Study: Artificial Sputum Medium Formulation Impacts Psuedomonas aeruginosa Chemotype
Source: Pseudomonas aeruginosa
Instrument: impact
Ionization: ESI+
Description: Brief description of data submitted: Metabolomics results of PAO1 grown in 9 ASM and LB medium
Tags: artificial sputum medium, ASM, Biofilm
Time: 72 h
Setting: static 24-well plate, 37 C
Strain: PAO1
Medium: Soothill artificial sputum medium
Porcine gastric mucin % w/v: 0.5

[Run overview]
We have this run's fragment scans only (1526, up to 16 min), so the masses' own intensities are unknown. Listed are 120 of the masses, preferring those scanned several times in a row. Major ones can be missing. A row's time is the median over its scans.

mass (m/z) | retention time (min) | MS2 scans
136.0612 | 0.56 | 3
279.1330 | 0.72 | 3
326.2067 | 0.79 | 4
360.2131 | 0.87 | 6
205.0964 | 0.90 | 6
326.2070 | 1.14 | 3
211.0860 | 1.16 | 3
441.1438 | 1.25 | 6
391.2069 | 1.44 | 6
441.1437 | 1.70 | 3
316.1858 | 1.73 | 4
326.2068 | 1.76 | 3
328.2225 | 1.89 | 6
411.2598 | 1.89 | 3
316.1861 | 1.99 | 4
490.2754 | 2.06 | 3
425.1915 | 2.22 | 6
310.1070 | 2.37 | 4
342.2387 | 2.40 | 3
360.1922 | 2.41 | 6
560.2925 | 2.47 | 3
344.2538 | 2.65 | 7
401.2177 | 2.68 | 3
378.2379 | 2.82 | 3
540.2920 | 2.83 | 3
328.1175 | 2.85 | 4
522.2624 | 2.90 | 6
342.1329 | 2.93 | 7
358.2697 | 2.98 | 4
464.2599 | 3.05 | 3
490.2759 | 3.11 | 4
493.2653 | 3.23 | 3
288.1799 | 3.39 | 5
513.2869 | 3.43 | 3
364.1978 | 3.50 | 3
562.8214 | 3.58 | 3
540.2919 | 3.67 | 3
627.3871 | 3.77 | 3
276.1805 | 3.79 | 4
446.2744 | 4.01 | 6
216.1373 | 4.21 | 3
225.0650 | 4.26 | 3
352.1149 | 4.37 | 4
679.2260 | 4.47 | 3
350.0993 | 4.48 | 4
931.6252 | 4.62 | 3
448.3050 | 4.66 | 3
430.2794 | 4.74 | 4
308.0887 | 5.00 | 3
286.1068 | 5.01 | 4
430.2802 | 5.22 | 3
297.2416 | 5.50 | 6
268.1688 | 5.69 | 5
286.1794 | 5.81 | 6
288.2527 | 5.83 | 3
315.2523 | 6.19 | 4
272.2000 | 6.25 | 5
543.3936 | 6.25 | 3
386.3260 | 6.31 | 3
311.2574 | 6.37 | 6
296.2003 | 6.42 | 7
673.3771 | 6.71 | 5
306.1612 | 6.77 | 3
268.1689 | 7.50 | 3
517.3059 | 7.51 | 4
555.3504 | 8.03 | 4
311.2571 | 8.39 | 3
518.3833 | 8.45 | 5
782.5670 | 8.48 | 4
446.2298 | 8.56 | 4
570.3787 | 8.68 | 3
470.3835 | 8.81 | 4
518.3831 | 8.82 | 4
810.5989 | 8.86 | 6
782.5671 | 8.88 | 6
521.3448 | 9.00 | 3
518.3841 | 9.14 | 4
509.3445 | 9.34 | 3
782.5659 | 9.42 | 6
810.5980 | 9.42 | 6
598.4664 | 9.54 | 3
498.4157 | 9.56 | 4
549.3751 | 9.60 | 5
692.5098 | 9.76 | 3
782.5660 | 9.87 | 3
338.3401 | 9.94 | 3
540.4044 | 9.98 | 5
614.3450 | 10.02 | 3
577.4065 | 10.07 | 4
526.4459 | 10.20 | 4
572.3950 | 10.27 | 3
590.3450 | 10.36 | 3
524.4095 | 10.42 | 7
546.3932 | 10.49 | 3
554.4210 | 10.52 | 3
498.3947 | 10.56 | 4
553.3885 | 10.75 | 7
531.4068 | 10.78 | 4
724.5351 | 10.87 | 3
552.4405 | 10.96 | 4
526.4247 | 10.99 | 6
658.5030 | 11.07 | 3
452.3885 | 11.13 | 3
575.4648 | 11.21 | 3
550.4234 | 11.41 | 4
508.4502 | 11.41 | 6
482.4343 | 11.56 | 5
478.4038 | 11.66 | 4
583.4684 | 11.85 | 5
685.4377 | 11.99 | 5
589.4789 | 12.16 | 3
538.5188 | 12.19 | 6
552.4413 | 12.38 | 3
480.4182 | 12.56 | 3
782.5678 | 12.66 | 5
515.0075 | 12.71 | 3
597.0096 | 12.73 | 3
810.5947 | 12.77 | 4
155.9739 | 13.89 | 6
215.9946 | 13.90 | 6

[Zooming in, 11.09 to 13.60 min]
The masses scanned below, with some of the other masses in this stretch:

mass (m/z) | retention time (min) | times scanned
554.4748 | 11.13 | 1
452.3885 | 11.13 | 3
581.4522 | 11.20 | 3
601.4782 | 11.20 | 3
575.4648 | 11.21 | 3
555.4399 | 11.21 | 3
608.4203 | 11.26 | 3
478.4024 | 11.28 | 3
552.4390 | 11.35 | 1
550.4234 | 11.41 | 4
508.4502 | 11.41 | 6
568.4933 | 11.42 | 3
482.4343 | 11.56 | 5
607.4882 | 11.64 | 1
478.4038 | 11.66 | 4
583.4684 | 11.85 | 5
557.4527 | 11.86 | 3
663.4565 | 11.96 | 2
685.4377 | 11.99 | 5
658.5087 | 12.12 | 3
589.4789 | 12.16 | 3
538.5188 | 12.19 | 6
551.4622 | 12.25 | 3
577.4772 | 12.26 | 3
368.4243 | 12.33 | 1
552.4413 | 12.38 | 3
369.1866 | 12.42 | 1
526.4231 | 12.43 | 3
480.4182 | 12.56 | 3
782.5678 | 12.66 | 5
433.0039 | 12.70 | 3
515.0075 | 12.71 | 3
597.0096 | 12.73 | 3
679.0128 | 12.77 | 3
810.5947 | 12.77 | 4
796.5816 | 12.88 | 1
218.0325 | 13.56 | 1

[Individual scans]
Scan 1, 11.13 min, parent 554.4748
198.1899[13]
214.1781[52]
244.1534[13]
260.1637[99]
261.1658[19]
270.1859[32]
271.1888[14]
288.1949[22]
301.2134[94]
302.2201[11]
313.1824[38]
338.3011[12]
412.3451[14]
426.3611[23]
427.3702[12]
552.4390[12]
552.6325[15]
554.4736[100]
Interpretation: No annotation.

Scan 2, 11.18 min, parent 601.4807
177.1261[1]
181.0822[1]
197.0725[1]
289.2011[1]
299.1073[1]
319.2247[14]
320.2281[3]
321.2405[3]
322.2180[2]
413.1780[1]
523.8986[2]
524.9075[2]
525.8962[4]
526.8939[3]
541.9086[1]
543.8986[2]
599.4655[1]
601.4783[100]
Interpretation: Tentative composition C38H65O5+.

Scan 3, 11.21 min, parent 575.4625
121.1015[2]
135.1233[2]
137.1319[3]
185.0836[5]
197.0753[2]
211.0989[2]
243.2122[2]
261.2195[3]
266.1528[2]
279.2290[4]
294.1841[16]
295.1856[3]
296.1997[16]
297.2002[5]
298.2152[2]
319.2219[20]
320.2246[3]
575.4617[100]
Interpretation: Fragments with one fitting formula: 137.1319 C10H17+, 121.1015 C9H13+.

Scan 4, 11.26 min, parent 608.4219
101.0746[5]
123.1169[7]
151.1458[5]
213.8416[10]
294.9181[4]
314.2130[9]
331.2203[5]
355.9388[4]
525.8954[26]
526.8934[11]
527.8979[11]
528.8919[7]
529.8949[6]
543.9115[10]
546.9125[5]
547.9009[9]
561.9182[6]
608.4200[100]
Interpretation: Tentative composition C36H60NNaO3P+. Another ion of the same compound would help confirm this.

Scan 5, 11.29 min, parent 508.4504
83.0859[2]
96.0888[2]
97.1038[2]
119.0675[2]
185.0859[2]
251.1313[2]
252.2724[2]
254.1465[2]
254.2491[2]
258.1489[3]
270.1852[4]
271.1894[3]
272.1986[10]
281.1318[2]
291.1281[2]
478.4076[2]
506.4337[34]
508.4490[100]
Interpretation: Candidate ion formulas, none certain: C35H58NO+ 0.33. Fragments with one fitting formula: 83.0859 C6H11+.

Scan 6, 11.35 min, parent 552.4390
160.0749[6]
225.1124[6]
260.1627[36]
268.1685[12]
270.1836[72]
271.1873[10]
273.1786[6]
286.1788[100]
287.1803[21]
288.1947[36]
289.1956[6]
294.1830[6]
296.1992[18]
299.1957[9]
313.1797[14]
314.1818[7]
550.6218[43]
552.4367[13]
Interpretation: Tentative composition C36H58NO3+.
Structure candidates for C36H57NO3 [M+H]+, most likely first: 14% CCCCCCCCC=CCCCCCCCC(=O)OCCCCCCCCCc1cc(=O)c2ccccc2[nH]1 (in silico); 86% none of these
Annotated peaks: 552.4367: C36H58NO3+ precursor; 313.1797: C20H25O3+; 296.1992: C20H26NO+; 288.1947: C18H26NO2+; 286.1788: C18H24NO2+; 270.1836: C18H24NO+; 268.1685: C18H22NO+; 160.0749: C10H10NO+

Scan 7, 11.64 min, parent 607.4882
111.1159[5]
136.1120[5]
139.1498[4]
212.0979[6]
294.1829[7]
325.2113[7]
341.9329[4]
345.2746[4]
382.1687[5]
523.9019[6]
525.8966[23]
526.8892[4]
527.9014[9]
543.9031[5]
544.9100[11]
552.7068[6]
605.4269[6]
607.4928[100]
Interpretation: Fragments with one fitting formula: 136.1120 C9H14N+, 111.1159 C8H15+.

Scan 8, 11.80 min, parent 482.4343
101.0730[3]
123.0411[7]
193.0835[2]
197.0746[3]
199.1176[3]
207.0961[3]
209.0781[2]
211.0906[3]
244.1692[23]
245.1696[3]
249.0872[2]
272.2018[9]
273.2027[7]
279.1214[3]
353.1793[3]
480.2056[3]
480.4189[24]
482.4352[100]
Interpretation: Candidate ion formulas, none certain: C33H56NO+ 0.26.

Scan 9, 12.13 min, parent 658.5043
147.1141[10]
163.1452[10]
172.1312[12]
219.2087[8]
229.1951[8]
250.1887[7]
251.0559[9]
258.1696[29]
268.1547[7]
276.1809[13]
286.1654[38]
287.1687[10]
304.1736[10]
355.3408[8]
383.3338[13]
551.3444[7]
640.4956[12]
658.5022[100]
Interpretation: Mass differences fit H2O to 640.4956.

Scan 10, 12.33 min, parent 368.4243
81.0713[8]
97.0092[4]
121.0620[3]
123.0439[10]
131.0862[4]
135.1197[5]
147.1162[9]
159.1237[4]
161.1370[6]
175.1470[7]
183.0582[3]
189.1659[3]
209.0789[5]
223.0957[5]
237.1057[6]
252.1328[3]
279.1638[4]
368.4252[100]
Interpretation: Tentative composition C25H54N+. The call may need more than this one scan.

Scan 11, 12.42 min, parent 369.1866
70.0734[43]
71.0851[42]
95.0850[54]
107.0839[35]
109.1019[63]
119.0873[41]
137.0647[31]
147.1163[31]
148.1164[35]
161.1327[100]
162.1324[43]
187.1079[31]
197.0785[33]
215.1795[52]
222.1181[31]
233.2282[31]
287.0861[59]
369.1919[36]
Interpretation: Fragments with one fitting formula: 161.1327 C12H17+, 147.1163 C11H15+, 95.0850 C7H11+, 71.0851 C5H11+.

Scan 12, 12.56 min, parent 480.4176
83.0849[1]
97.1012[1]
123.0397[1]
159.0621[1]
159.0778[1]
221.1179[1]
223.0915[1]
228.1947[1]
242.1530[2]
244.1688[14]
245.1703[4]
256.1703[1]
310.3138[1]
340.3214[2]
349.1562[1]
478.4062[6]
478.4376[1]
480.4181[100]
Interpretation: Candidate ion formulas, none certain: C33H54NO+ 0.57. The first would be C33H53NO as [M+H]+. Assuming C33H54NO+: peaks explained: 256.1703 C17H22NO+, 244.1688 C16H22NO+, 242.1530 C16H20NO+, 97.1012 C7H13+, 83.0849 C6H11+.

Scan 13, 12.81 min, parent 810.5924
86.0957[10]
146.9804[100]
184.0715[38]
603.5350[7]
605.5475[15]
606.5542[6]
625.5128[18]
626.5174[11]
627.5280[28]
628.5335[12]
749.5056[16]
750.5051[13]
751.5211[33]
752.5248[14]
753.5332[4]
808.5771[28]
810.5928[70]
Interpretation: The ion is C44H86NNaO8P+. A better scan would help confirm this.

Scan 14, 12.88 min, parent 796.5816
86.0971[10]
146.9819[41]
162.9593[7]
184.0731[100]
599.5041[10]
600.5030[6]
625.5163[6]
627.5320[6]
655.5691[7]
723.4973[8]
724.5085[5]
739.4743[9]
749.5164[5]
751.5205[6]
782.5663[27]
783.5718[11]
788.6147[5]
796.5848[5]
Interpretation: Tentative composition C45H83NO8P+.
Annotated peaks: 796.5848: C45H83NO8P+ precursor; 782.5663: C44H81NO8P+ (CH2 lost); 723.4973: C41H72O8P+ (C4H11N lost); 627.5320: C41H71O4+ (C4H12NO4P lost); 599.5041: C39H67O4+ (C6H16NO4P lost); 184.0731: C5H15NO4P+; 86.0971: C5H12N+

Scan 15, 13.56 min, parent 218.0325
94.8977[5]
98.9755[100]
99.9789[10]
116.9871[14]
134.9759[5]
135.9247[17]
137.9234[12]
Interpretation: Reads as inorganic or metal-containing ion.

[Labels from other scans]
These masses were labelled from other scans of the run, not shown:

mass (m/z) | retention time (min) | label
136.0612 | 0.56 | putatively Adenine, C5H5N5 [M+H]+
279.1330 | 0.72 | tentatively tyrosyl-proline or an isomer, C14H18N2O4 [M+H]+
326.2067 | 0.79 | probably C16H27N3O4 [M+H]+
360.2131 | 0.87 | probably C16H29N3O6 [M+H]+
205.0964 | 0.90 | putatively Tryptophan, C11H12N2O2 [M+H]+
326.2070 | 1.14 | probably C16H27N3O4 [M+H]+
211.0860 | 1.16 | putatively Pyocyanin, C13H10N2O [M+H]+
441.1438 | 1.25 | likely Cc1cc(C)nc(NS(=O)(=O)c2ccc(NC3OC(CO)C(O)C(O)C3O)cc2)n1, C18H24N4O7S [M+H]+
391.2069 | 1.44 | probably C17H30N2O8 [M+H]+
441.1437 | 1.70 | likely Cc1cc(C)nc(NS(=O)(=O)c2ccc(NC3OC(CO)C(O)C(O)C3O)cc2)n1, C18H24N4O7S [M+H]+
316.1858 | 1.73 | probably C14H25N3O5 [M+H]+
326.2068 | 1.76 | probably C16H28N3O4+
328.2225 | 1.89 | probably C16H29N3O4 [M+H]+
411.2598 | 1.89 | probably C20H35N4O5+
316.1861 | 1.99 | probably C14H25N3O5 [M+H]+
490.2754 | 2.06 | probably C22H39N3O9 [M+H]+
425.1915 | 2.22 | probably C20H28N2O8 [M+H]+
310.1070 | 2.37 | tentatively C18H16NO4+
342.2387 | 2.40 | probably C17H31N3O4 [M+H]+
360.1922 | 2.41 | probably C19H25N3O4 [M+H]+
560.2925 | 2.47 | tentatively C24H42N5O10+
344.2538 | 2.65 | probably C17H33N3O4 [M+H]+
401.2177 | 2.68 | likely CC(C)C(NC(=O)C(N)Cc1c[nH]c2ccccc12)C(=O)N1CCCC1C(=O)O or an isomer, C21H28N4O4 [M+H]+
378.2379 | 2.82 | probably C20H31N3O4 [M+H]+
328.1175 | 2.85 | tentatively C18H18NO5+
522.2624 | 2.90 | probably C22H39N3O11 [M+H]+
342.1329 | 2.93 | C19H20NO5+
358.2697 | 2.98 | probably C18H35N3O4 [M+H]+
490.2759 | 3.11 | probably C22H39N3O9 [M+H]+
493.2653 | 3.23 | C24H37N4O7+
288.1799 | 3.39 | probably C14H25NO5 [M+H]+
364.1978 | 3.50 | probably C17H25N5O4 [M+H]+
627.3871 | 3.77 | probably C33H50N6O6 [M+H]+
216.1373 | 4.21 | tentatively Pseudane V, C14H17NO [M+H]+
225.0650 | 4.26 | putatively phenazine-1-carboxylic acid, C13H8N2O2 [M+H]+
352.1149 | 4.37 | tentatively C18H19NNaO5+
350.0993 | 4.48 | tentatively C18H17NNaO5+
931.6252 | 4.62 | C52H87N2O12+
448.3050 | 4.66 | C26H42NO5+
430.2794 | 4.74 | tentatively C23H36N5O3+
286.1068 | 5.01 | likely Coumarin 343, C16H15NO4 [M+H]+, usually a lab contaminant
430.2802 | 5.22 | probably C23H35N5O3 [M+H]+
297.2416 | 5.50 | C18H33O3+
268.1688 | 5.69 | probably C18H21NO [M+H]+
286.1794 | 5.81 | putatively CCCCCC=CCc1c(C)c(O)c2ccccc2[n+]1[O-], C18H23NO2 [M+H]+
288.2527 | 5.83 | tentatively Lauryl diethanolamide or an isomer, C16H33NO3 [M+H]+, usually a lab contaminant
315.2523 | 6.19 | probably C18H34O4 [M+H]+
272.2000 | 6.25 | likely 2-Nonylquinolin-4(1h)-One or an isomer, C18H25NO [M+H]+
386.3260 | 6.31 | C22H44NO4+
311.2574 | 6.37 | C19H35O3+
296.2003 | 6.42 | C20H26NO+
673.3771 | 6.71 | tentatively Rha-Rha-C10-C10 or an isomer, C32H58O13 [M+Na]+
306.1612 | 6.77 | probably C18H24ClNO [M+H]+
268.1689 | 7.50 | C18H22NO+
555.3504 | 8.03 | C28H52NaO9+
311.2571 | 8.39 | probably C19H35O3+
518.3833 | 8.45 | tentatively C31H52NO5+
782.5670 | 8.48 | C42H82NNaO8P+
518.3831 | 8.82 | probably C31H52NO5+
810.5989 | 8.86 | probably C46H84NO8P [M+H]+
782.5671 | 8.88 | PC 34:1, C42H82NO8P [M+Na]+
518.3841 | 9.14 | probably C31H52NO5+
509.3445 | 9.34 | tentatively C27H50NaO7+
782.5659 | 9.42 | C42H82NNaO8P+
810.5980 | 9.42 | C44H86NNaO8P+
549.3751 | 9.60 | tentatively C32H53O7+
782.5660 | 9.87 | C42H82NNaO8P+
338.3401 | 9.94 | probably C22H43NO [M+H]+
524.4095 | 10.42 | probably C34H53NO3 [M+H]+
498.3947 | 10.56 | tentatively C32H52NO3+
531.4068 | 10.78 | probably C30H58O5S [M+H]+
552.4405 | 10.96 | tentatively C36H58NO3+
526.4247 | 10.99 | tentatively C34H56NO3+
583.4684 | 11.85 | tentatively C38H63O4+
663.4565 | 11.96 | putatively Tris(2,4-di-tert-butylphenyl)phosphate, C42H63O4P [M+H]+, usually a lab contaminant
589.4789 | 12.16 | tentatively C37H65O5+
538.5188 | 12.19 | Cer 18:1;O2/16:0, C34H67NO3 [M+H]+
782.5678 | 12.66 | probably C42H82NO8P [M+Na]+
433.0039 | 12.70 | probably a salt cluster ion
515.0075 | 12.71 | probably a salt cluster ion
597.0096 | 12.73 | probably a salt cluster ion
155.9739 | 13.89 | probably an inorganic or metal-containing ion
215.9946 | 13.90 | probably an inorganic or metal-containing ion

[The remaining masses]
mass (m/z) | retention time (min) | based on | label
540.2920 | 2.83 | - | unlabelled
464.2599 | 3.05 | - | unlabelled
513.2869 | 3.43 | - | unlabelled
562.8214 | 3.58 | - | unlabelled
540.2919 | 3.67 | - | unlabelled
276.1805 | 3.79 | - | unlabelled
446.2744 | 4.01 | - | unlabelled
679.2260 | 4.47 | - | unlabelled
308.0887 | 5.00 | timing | probably [M+Na]+ of the molecule that gives 286.1068 (likely Coumarin 343), usually a lab contaminant
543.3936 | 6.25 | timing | probably [2M+H]+ of the molecule that gives 272.2000 (likely 2-Nonylquinolin-4(1h)-One or an isomer)
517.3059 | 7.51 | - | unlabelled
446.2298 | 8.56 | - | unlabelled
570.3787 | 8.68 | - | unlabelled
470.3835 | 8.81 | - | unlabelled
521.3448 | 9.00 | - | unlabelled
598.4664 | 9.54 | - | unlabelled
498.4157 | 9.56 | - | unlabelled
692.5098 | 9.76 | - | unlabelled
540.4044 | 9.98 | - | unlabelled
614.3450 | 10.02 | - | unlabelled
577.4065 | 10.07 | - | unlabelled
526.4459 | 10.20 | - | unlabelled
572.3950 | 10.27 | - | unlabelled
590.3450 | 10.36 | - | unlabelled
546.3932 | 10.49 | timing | probably [M+Na]+ of the molecule that gives 524.4095 (C34H53NO3)
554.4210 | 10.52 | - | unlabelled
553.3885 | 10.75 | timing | probably [M+Na]+ of the molecule that gives 531.4068 (C30H58O5S)
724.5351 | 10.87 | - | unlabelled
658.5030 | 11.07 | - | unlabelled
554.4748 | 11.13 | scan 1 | unlabelled
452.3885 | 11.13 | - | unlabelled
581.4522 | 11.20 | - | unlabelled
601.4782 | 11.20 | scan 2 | tentatively C38H65O5+
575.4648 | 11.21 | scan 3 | unlabelled
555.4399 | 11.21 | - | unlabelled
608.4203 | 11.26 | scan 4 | tentatively C36H60NNaO3P+
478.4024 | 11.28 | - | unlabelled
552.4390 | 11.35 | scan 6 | tentatively C36H58NO3+
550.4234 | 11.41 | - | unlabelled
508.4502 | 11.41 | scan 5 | unlabelled
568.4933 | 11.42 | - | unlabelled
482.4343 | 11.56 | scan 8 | unlabelled
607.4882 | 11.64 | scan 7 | unlabelled
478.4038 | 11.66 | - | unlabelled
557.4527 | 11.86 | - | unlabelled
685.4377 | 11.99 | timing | probably [M+Na]+ of the molecule that gives 663.4565 (putatively Tris(2,4-di-tert-butylphenyl)phosphate), usually a lab contaminant
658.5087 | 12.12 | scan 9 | unlabelled
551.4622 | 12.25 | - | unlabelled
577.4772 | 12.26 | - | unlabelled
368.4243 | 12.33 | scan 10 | tentatively C25H54N+
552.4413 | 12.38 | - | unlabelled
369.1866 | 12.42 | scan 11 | unlabelled
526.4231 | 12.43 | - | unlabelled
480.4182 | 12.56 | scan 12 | unlabelled
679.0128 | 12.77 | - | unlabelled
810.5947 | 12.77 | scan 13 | probably C44H86NNaO8P+
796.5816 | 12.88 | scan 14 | tentatively C45H83NO8P+
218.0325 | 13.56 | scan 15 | probably an inorganic or metal-containing ion

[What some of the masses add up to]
- At 5.01 min, 2 masses probably come from one molecule, likely Coumarin 343 (C16H15NO4), usually a lab contaminant: 286.1068 [M+H]+ and 308.0887 [M+Na]+.
- At 6.25 min, 2 masses probably come from one molecule, likely 2-Nonylquinolin-4(1h)-One or an isomer (C18H25NO): 272.2000 [M+H]+ and 543.3936 [2M+H]+.
- At 10.42 min, 2 masses probably come from one molecule, C34H53NO3: 524.4095 [M+H]+ and 546.3932 [M+Na]+.
- At 10.78 min, 2 masses probably come from one molecule, C30H58O5S: 531.4068 [M+H]+ and 553.3885 [M+Na]+.
- At 11.96 min, 2 masses probably come from one molecule, putatively Tris(2,4-di-tert-butylphenyl)phosphate (C42H63O4P), usually a lab contaminant: 663.4565 [M+H]+ and 685.4377 [M+Na]+.